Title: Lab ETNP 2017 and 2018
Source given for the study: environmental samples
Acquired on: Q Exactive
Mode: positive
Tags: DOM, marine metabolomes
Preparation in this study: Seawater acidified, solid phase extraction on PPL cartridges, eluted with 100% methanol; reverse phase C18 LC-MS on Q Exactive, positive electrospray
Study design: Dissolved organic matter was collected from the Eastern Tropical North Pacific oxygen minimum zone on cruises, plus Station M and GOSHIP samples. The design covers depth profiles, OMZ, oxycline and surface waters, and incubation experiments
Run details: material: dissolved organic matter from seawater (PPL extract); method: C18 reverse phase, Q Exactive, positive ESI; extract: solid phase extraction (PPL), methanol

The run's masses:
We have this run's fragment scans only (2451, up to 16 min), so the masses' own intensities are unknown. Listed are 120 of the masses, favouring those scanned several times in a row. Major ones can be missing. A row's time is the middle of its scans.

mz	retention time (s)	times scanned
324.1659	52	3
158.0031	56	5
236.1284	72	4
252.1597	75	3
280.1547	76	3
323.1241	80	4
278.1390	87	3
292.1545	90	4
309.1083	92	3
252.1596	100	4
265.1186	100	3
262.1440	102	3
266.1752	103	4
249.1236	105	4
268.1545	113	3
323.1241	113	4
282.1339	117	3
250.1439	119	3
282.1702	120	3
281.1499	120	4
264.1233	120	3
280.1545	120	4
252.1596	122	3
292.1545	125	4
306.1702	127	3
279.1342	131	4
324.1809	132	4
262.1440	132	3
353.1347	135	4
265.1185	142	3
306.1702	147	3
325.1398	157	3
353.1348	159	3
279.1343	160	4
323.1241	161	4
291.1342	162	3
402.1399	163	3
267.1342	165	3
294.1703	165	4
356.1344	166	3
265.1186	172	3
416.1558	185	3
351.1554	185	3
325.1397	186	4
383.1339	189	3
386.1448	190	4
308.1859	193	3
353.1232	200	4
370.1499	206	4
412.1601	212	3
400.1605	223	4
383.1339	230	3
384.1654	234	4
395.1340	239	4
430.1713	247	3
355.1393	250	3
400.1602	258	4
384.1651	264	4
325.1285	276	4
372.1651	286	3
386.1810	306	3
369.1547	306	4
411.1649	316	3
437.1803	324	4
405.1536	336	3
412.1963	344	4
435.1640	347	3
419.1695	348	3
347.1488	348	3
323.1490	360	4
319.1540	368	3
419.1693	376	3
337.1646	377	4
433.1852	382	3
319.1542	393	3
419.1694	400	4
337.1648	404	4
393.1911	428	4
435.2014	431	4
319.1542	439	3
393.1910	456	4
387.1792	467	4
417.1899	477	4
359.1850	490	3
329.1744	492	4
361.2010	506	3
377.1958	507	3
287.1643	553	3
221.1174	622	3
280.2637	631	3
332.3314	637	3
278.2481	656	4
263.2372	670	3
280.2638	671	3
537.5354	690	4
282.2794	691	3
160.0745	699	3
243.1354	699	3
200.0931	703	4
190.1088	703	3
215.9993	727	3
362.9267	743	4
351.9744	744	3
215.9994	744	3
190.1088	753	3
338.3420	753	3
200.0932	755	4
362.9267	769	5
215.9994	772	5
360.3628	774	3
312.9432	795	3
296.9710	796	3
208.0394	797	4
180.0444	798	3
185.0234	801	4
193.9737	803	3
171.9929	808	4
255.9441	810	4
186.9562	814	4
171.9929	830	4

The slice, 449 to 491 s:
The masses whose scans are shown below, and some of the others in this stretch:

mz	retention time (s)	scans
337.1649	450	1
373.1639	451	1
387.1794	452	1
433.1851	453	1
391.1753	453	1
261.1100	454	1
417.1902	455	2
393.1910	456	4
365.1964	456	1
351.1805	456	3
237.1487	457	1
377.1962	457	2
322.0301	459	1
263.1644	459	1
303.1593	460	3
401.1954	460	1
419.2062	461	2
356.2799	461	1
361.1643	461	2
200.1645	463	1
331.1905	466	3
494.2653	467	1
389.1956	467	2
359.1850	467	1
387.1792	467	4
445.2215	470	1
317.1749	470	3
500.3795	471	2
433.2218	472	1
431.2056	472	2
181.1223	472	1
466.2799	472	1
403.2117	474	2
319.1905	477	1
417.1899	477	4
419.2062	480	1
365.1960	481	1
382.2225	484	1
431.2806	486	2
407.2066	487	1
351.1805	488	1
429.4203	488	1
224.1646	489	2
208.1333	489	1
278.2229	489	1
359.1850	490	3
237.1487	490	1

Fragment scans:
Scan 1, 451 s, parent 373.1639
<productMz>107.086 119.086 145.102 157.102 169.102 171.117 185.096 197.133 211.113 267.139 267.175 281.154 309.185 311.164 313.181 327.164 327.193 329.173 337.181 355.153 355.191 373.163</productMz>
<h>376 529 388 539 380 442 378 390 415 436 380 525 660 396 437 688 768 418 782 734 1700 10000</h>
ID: Tentative composition C21H25O6+. May be an in-source fragment.
Fragment ions: 107.086: C8H11+ | 119.086: C9H11+ | 145.102: C11H13+ | 157.102: C12H13+ | 169.102: C13H13+ | 171.117: C13H15+ | 185.096: C13H13O+ | 197.133: C15H17+ | 211.113: C15H15O+ | 267.139: C18H19O2+ | 267.175: C19H23O+ | 281.154: C19H21O2+ (loss of C2H4O4) | 311.164: C20H23O3+ (loss of CH2O3) | 373.163: C21H25O6+ precursor

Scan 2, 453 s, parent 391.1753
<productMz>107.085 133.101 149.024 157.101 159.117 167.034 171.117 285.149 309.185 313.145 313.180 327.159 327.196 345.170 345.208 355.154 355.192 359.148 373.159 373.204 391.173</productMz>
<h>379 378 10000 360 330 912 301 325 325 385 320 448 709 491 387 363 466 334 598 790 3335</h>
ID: C21H27O7+; most likely C21H26O7 as [M+H]+. No structure assigned.
Fragment ions: 149.024: C8H5O3+ | 167.034: C8H7O4+ | 327.159: C20H23O4+ (loss of CH2O2 + H2O) | 345.170: C20H25O5+ (loss of CH2O2) | 391.173: C21H27O7+ precursor

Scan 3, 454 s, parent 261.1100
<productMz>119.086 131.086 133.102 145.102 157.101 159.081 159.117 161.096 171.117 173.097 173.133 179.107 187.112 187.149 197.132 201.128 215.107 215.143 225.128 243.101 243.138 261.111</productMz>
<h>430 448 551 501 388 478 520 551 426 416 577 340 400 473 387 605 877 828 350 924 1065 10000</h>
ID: C13H18NaO4+; most likely C13H18O4 as [M+Na]+. No structure assigned.
Fragment ions: 119.086: C9H11+ | 131.086: C10H11+ | 133.102: C10H13+ | 145.102: C11H13+ | 157.101: C12H13+ | 159.081: C11H11O+ | 159.117: C12H15+ | 161.096: C11H13O+ | 173.097: C12H13O+ | 179.107: C11H15O2+ (loss of C2H3NaO2) | 187.112: C13H15O+ | 261.111: C13H18NaO4+ precursor

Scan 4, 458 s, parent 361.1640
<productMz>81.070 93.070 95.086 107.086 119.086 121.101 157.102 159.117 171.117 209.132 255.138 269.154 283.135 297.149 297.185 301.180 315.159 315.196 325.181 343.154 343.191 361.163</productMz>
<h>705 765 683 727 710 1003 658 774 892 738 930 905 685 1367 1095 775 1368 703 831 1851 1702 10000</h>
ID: C20H25O6+; most likely C20H24O6 as [M+H]+. No structure assigned.
Fragment ions: 81.070: C6H9+ | 93.070: C7H9+ | 95.086: C7H11+ | 107.086: C8H11+ | 119.086: C9H11+ | 121.101: C9H13+ | 157.102: C12H13+ | 159.117: C12H15+ | 171.117: C13H15+ | 255.138: C17H19O2+ | 269.154: C18H21O2+ (loss of C2H4O4) | 297.149: C19H21O3+ (loss of CH2O2 + H2O) | 315.159: C19H23O4+ (loss of CH2O2) | 343.154: C20H23O5+ (loss of H2O) | 361.163: C20H25O6+ precursor

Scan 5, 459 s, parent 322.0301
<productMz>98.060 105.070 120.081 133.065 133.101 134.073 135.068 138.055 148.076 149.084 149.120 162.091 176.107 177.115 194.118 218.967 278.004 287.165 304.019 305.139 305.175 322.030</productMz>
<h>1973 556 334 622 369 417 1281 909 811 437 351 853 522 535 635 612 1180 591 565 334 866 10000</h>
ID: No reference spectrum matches. Tentative formulas, best first: C15H13ClNO3S+, score 0.14. Neutral losses: H2O to 304.019. Low-mass fragments fit 120.081 C8H10N+, 105.070 C8H9+, 98.060 C5H8NO+.

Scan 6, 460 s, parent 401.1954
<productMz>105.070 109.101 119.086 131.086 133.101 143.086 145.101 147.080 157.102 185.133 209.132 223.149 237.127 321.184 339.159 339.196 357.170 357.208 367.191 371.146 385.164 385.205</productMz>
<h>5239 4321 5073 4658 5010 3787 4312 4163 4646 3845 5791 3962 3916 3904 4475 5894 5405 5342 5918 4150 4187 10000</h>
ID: C23H29O6+; most likely C23H28O6 as [M+H]+. No structure assigned. This scan alone may not settle the call.
Fragment ions: 105.070: C8H9+ | 109.101: C8H13+ | 119.086: C9H11+ | 131.086: C10H11+ | 133.101: C10H13+ | 143.086: C11H11+ | 145.101: C11H13+ | 147.080: C10H11O+ | 157.102: C12H13+ | 185.133: C14H17+ | 209.132: C16H17+ | 223.149: C17H19+ | 237.127: C17H17O+ | 339.159: C21H23O4+ (loss of C2H6O2) | 339.196: C22H27O3+ (loss of CH2O3) | 357.170: C21H25O5+ (loss of C2H4O)
Chance of each structure for C23H28O6 [M+H]+: 0.27 CC12CCC(=O)C=C1CC(C(=O)O)C1C3CCC4(CCC(=O)O4)C3(C)CC3OC312 | 0.14 CC12CC3OC34C(C3CC5(CC(=O)CCC54C)OC3=O)C1CCC21CCC(=O)O1 | 0.05 CC12CCC(=O)C=C1CC(C(=O)O)C1C2C(=O)CC2(C)C1CCC21CCC(=O)O1 | 0.03 CC12CCC(=O)C=C1C(O)C1C(=O)OC23CCC2(C)C(CCC24CCC(=O)O4)C13 | 0.03 CC12CCC(=O)C=C1CC(C(=O)O)C1C2=CC(O)C2(C)C1CCC21CCC(=O)O1 | 0.48 not listed

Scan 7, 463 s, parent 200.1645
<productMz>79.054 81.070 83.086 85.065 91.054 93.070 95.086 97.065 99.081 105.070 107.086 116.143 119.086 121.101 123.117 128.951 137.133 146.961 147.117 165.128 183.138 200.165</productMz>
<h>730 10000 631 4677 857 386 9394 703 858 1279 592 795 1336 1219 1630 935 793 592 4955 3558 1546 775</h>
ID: The ion is C11H22NO2+.
Fragment ions: 79.054: C6H7+ | 81.070: C6H9+ | 83.086: C6H11+ | 85.065: C5H9O+ | 91.054: C7H7+ | 95.086: C7H11+ | 97.065: C6H9O+ | 99.081: C6H11O+ | 105.070: C8H9+ | 107.086: C8H11+ | 116.143: C7H18N+ (loss of C4H4O2) | 119.086: C9H11+ | 121.101: C9H13+ | 123.117: C9H15+ (loss of C2H7NO2) | 137.133: C10H17+ (loss of CH5NO2) | 147.117: C11H15+ (loss of 2 H2O + NH3) | 165.128: C11H17O+ (loss of H2O + NH3) | 183.138: C11H19O2+ (loss of NH3) | 200.165: C11H22NO2+ precursor

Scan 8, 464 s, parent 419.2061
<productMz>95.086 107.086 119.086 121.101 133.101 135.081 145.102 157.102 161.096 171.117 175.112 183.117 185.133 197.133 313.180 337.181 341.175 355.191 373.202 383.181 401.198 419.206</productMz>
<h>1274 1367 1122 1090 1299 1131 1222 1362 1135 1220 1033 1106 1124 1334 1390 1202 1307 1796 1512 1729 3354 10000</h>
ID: Tentative composition C23H31O7+.
Fragment ions: 95.086: C7H11+ | 107.086: C8H11+ | 119.086: C9H11+ | 121.101: C9H13+ | 133.101: C10H13+ | 135.081: C9H11O+ | 145.102: C11H13+ | 157.102: C12H13+ | 161.096: C11H13O+ | 171.117: C13H15+ | 175.112: C12H15O+ | 183.117: C14H15+ | 185.133: C14H17+ | 197.133: C15H17+ | 313.180: C20H25O3+ | 337.181: C22H25O3+ | 341.175: C21H25O4+ (loss of C2H6O3) | 355.191: C22H27O4+ (loss of CH2O2 + H2O) | 373.202: C22H29O5+ (loss of CH2O2) | 419.206: C23H31O7+ precursor

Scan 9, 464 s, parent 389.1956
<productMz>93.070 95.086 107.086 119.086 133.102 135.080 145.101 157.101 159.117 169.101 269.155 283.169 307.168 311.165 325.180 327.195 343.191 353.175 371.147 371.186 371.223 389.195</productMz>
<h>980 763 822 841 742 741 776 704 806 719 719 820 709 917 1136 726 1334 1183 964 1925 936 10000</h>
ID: The ion is C22H29O6+.
Fragment ions: 93.070: C7H9+ | 95.086: C7H11+ | 107.086: C8H11+ | 119.086: C9H11+ | 133.102: C10H13+ | 135.080: C9H11O+ | 145.101: C11H13+ | 157.101: C12H13+ | 159.117: C12H15+ | 169.101: C13H13+ | 269.155: C18H21O2+ | 283.169: C19H23O2+ | 311.165: C20H23O3+ (loss of C2H6O3) | 325.180: C21H25O3+ (loss of CH2O2 + H2O) | 343.191: C21H27O4+ (loss of CH2O2) | 353.175: C22H25O4+ (loss of 2 H2O) | 371.186: C22H27O5+ (loss of H2O) | 389.195: C22H29O6+ precursor

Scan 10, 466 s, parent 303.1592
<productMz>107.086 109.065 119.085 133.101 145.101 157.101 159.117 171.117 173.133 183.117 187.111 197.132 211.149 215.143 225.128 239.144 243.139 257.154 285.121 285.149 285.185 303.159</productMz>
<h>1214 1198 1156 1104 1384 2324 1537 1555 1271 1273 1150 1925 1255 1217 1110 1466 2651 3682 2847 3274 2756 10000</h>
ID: The ion is C18H23O4+.
Fragment ions: 107.086: C8H11+ | 109.065: C7H9O+ | 119.085: C9H11+ | 133.101: C10H13+ | 145.101: C11H13+ | 157.101: C12H13+ | 159.117: C12H15+ | 171.117: C13H15+ | 173.133: C13H17+ | 183.117: C14H15+ | 187.111: C13H15O+ | 197.132: C15H17+ | 211.149: C16H19+ (loss of C2H4O4) | 215.143: C15H19O+ (loss of C3H4O3) | 225.128: C16H17O+ (loss of C2H6O3) | 239.144: C17H19O+ (loss of CH2O2 + H2O) | 243.139: C16H19O2+ (loss of C2H4O2) | 257.154: C17H21O2+ (loss of CH2O2) | 285.149: C18H21O3+ (loss of H2O) | 303.159: C18H23O4+ precursor

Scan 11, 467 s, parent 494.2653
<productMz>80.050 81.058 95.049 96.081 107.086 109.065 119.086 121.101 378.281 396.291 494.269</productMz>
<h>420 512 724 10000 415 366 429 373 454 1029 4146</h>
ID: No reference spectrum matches. Tentative formulas, best first: C28H36N3O5+, score 0.78. The first would be C28H35N3O5 as [M+H]+. If C28H36N3O5+: assigned ions: 378.281 C26H36NO+, 119.086 C9H11+, 107.086 C8H11+, 96.081 C6H10N+, 95.049 C6H7O+, 80.050 C5H6N+.

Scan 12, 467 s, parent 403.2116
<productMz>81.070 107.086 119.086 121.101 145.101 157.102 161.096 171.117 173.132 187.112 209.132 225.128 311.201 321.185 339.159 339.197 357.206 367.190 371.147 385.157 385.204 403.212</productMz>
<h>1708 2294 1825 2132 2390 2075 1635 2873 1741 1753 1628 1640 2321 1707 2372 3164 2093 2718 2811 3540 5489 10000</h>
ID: Tentative composition C23H31O6+.
Fragment ions: 81.070: C6H9+ | 107.086: C8H11+ | 119.086: C9H11+ | 121.101: C9H13+ | 145.101: C11H13+ | 157.102: C12H13+ | 161.096: C11H13O+ | 171.117: C13H15+ | 173.132: C13H17+ | 187.112: C13H15O+ | 209.132: C16H17+ | 225.128: C16H17O+ | 311.201: C21H27O2+ (loss of C2H4O4) | 321.185: C22H25O2+ | 339.159: C21H23O4+ | 339.197: C22H27O3+ (loss of CH2O2 + H2O) | 357.206: C22H29O4+ (loss of CH2O2) | 367.190: C23H27O4+ (loss of 2 H2O) | 403.212: C23H31O6+ precursor

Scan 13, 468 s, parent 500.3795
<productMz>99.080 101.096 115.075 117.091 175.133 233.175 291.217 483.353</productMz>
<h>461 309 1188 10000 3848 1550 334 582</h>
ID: Likely PPG (8), CC(O)COC(C)COC(C)COC(C)COC(C)COC(C)COC(C)COC(C)CO (C24H50O9, [M+NH4]+). Likely class: Organooxygen compounds.
Fragment ions: 99.080: C6H11O+ | 115.075: C6H11O2+ | 117.091: C6H13O2+ | 175.133: C9H19O3+ | 233.175: C12H25O4+ | 483.353: C24H51O9+ (loss of NH3)
Chance of each structure for C24H50O9 [M+NH4]+: 0.76 PPG (8), CC(O)COC(C)COC(C)COC(C)COC(C)COC(C)COC(C)COC(C)CO | 0.05 OCCCOCCCOCCCOCCCOCCCOCCCOCCCOCCCO | 0.04 CC(O)COC(C)COC(C)COC(C)COCC(C)OCC(C)OCC(C)OCC(C)O | 0.15 not listed

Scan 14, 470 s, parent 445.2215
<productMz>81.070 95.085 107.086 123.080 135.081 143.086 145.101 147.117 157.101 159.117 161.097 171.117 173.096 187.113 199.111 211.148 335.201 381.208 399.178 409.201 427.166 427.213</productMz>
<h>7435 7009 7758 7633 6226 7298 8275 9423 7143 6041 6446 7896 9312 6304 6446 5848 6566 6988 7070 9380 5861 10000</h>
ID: The ion is C25H33O7+. This scan alone may not settle the call.
Fragment ions: 81.070: C6H9+ | 95.085: C7H11+ | 107.086: C8H11+ | 123.080: C8H11O+ | 135.081: C9H11O+ | 143.086: C11H11+ | 145.101: C11H13+ | 147.117: C11H15+ | 157.101: C12H13+ | 159.117: C12H15+ | 161.097: C11H13O+ | 171.117: C13H15+ | 173.096: C12H13O+ | 187.113: C13H15O+ | 199.111: C14H15O+ | 211.148: C16H19+ | 335.201: C23H27O2+ | 409.201: C25H29O5+ (loss of 2 H2O) | 427.213: C25H31O6+ (loss of H2O)

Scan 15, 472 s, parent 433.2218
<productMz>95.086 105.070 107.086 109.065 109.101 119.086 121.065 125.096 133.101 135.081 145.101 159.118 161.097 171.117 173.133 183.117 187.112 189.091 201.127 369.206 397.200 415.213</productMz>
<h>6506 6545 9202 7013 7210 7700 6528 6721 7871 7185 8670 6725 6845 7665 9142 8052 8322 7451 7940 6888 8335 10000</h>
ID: The ion is C24H33O7+.
Fragment ions: 95.086: C7H11+ | 105.070: C8H9+ | 107.086: C8H11+ | 109.065: C7H9O+ | 109.101: C8H13+ | 119.086: C9H11+ | 121.065: C8H9O+ | 125.096: C8H13O+ | 133.101: C10H13+ | 135.081: C9H11O+ | 145.101: C11H13+ | 159.118: C12H15+ | 161.097: C11H13O+ | 171.117: C13H15+ | 173.133: C13H17+ | 183.117: C14H15+ | 187.112: C13H15O+ | 189.091: C12H13O2+ | 201.127: C14H17O+ | 369.206: C23H29O4+ (loss of CH2O2 + H2O) | 415.213: C24H31O6+ (loss of H2O)

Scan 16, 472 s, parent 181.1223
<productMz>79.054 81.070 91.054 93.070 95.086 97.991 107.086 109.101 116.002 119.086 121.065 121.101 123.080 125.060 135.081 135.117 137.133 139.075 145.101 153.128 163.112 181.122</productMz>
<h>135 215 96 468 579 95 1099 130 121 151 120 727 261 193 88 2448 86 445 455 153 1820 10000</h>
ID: C11H16O2, seen as [M+H]+. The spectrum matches Dihydroactinidiolide, CC1(C)CCCC2(C)OC(=O)C=C12 (MSI level 2). Stereochemistry is not determined. (Benzofurans).
Fragment ions: 79.054: C6H7+ | 81.070: C6H9+ | 91.054: C7H7+ (loss of C4H10O2) | 93.070: C7H9+ (loss of C4H8O2) | 95.086: C7H11+ (loss of C4H6O2) | 107.086: C8H11+ (loss of C3H6O2) | 109.101: C8H13+ (loss of C3H4O2) | 119.086: C9H11+ (loss of C2H6O2) | 121.065: C8H9O+ (loss of C3H8O) | 121.101: C9H13+ (loss of C2H4O2) | 123.080: C8H11O+ (loss of C3H6O) | 125.060: C7H9O2+ (loss of C4H8) | 135.117: C10H15+ (loss of CH2O2) | 137.133: C10H17+ (loss of CO2) | 139.075: C8H11O2+ (loss of C3H6) | 145.101: C11H13+ (loss of 2 H2O) | 153.128: C10H17O+ (loss of CO) | 163.112: C11H15O+ (loss of H2O) | 181.122: C11H17O2+ precursor

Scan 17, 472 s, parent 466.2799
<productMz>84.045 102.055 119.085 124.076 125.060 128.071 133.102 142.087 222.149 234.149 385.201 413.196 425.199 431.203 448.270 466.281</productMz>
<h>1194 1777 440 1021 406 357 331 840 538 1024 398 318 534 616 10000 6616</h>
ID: The ion is C25H40NO7+.
Fragment ions: 84.045: C4H6NO+ | 102.055: C4H8NO2+ | 119.085: C9H11+ | 124.076: C7H10NO+ | 125.060: C7H9O2+ | 142.087: C7H12NO2+ | 222.149: C13H20NO2+ | 234.149: C14H20NO2+ | 448.270: C25H38NO6+ (loss of H2O) | 466.281: C25H40NO7+ precursor

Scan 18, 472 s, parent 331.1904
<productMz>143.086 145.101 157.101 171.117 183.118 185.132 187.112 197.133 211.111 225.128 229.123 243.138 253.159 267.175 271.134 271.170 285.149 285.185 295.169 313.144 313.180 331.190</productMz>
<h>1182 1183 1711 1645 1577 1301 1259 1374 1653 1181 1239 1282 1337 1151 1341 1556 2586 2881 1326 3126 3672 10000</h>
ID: The ion is C20H27O4+.
Fragment ions: 143.086: C11H11+ | 145.101: C11H13+ | 157.101: C12H13+ | 171.117: C13H15+ | 183.118: C14H15+ | 185.132: C14H17+ | 187.112: C13H15O+ | 197.133: C15H17+ | 211.111: C15H15O+ | 225.128: C16H17O+ | 229.123: C15H17O2+ | 243.138: C16H19O2+ (loss of C4H8O2) | 253.159: C18H21O+ (loss of C2H6O3) | 267.175: C19H23O+ (loss of CH2O2 + H2O) | 271.134: C17H19O3+ (loss of C3H8O) | 271.170: C18H23O2+ (loss of C2H4O2) | 285.149: C18H21O3+ (loss of C2H6O) | 285.185: C19H25O2+ (loss of CH2O2) | 295.169: C20H23O2+ (loss of 2 H2O) | 313.180: C20H25O3+ (loss of H2O) | 331.190: C20H27O4+ precursor

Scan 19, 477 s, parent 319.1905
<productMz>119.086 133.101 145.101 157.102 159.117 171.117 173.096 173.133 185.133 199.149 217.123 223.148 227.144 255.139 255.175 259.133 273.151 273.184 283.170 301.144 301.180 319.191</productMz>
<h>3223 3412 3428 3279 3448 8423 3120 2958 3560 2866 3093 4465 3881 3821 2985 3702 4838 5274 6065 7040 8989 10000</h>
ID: The ion is C19H27O4+.
Fragment ions: 119.086: C9H11+ | 133.101: C10H13+ | 145.101: C11H13+ | 157.102: C12H13+ | 159.117: C12H15+ | 171.117: C13H15+ | 173.096: C12H13O+ | 173.133: C13H17+ | 185.133: C14H17+ | 199.149: C15H19+ | 217.123: C14H17O2+ | 223.148: C17H19+ | 227.144: C16H19O+ (loss of C3H8O3) | 255.139: C17H19O2+ | 255.175: C18H23O+ (loss of CH2O2 + H2O) | 259.133: C16H19O3+ (loss of C3H8O) | 283.170: C19H23O2+ (loss of 2 H2O) | 301.180: C19H25O3+ (loss of H2O) | 319.191: C19H27O4+ precursor

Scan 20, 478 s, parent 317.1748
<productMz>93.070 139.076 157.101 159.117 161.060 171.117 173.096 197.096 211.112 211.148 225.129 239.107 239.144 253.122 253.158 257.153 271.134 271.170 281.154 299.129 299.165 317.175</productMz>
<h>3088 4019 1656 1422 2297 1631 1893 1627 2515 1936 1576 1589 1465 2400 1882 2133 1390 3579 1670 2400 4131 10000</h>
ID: The ion is C19H25O4+.
Fragment ions: 93.070: C7H9+ | 139.076: C8H11O2+ | 157.101: C12H13+ | 159.117: C12H15+ | 161.060: C10H9O2+ | 171.117: C13H15+ | 173.096: C12H13O+ | 197.096: C14H13O+ | 211.112: C15H15O+ | 211.148: C16H19+ | 225.129: C16H17O+ (loss of C3H8O3) | 239.107: C16H15O2+ | 239.144: C17H19O+ (loss of C2H6O3) | 253.122: C17H17O2+ | 253.158: C18H21O+ (loss of CH2O2 + H2O) | 257.153: C17H21O2+ (loss of C2H4O2) | 271.134: C17H19O3+ (loss of C2H6O) | 271.170: C18H23O2+ (loss of CH2O2) | 281.154: C19H21O2+ (loss of 2 H2O) | 299.165: C19H23O3+ (loss of H2O) | 317.175: C19H25O4+ precursor

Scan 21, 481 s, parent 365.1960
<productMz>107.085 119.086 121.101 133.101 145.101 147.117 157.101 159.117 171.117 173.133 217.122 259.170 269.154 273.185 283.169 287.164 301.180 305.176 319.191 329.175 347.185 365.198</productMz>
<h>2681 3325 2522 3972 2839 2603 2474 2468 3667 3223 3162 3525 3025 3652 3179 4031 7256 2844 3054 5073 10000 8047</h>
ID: The ion is C20H29O6+.
Fragment ions: 107.085: C8H11+ | 119.086: C9H11+ | 121.101: C9H13+ | 133.101: C10H13+ | 145.101: C11H13+ | 147.117: C11H15+ | 157.101: C12H13+ | 159.117: C12H15+ | 171.117: C13H15+ | 173.133: C13H17+ | 217.122: C14H17O2+ | 259.170: C17H23O2+ | 269.154: C18H21O2+ | 273.185: C18H25O2+ (loss of C2H4O4) | 283.169: C19H23O2+ | 287.164: C18H23O3+ (loss of C2H6O3) | 301.180: C19H25O3+ (loss of CH2O2 + H2O) | 305.176: C18H25O4+ (loss of C2H4O2) | 319.191: C19H27O4+ (loss of CH2O2) | 329.175: C20H25O4+ (loss of 2 H2O) | 347.185: C20H27O5+ (loss of H2O) | 365.198: C20H29O6+ precursor

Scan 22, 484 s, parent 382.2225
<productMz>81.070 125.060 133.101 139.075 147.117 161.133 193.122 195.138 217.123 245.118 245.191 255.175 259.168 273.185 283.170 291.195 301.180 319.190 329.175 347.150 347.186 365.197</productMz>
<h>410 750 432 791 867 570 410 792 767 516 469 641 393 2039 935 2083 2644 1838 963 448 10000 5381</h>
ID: C20H32NO6+; most likely C20H28O6 as [M+NH4]+. No structure assigned.
Fragment ions: 81.070: C6H9+ | 125.060: C7H9O2+ | 133.101: C10H13+ | 139.075: C8H11O2+ | 147.117: C11H15+ | 161.133: C12H17+ | 193.122: C12H17O2+ | 195.138: C12H19O2+ | 217.123: C14H17O2+ | 245.191: C17H25O+ | 255.175: C18H23O+ | 273.185: C18H25O2+ | 283.170: C19H23O2+ | 291.195: C18H27O3+ (loss of C2H5NO3) | 301.180: C19H25O3+ | 319.190: C19H27O4+ (loss of CH5NO2) | 329.175: C20H25O4+ (loss of 2 H2O + NH3) | 347.186: C20H27O5+ (loss of H2O + NH3) | 365.197: C20H29O6+ (loss of NH3)

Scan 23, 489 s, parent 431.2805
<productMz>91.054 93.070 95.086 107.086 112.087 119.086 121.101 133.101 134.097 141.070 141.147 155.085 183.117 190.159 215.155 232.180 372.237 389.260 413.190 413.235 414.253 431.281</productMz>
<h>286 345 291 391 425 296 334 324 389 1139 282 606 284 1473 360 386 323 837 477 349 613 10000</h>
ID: C27H35N4O+; most likely C27H34N4O as [M+H]+. No structure assigned. Likely class: Naphthalenes.
Fragment ions: 91.054: C7H7+ | 93.070: C7H9+ | 95.086: C7H11+ | 107.086: C8H11+ | 112.087: C5H10N3+ | 119.086: C9H11+ | 121.101: C9H13+ | 133.101: C10H13+ | 134.097: C9H12N+ | 141.070: C11H9+ | 155.085: C12H11+ | 183.117: C14H15+ | 190.159: C13H20N+ | 215.155: C14H19N2+ | 389.260: C26H33N2O+ (loss of CH2N2) | 431.281: C27H35N4O+ precursor

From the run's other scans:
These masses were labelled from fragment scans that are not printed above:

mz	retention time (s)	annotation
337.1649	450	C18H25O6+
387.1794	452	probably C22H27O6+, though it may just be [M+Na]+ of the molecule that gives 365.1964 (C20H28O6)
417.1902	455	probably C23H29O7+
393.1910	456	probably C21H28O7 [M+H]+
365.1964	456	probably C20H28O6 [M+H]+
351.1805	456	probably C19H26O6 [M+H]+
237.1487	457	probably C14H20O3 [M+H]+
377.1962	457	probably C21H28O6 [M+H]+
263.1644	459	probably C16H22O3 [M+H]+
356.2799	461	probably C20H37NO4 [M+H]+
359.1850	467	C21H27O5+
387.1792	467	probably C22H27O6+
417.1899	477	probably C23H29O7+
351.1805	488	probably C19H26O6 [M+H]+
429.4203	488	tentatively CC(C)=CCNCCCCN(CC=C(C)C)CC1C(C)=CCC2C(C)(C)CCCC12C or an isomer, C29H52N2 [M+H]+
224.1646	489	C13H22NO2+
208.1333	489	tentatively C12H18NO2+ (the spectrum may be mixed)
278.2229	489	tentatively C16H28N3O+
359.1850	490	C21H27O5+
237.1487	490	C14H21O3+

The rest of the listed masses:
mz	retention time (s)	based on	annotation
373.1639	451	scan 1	tentatively C21H25O6+
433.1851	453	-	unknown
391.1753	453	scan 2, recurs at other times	probably C21H26O7 [M+H]+ (perhaps background, or a peak's tail)
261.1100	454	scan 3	probably C13H18O4 [M+Na]+
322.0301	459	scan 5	unknown
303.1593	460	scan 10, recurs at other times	C18H23O4+ (perhaps background, or a peak's tail)
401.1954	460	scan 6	probably C23H28O6 [M+H]+
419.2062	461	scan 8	tentatively C23H31O7+
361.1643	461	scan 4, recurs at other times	probably C20H24O6 [M+H]+ (perhaps background, or a peak's tail)
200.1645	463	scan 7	C11H22NO2+
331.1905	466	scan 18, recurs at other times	C20H27O4+ (perhaps background, or a peak's tail)
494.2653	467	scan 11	unknown
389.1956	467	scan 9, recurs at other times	C22H29O6+ (perhaps background, or a peak's tail)
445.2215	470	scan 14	probably C25H33O7+
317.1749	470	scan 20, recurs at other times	C19H25O4+ (perhaps background, or a peak's tail)
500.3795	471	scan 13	likely PPG (8), C24H50O9 [M+NH4]+, usually a lab contaminant
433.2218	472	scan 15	C24H33O7+
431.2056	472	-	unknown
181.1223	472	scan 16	putatively Dihydroactinidiolide, C11H16O2 [M+H]+
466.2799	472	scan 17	C25H40NO7+
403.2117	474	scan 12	tentatively C23H31O6+
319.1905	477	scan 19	C19H27O4+
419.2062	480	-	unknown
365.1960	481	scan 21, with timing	probably [M+H]+ of the molecule that gives 382.2225 (C20H28O6)
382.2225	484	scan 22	probably C20H28O6 [M+NH4]+
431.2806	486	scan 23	probably C27H34N4O [M+H]+
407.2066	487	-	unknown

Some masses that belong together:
- At 484 s, 2 masses probably come from one molecule, C20H28O6: 382.2225 [M+NH4]+ and 365.1960 [M+H]+.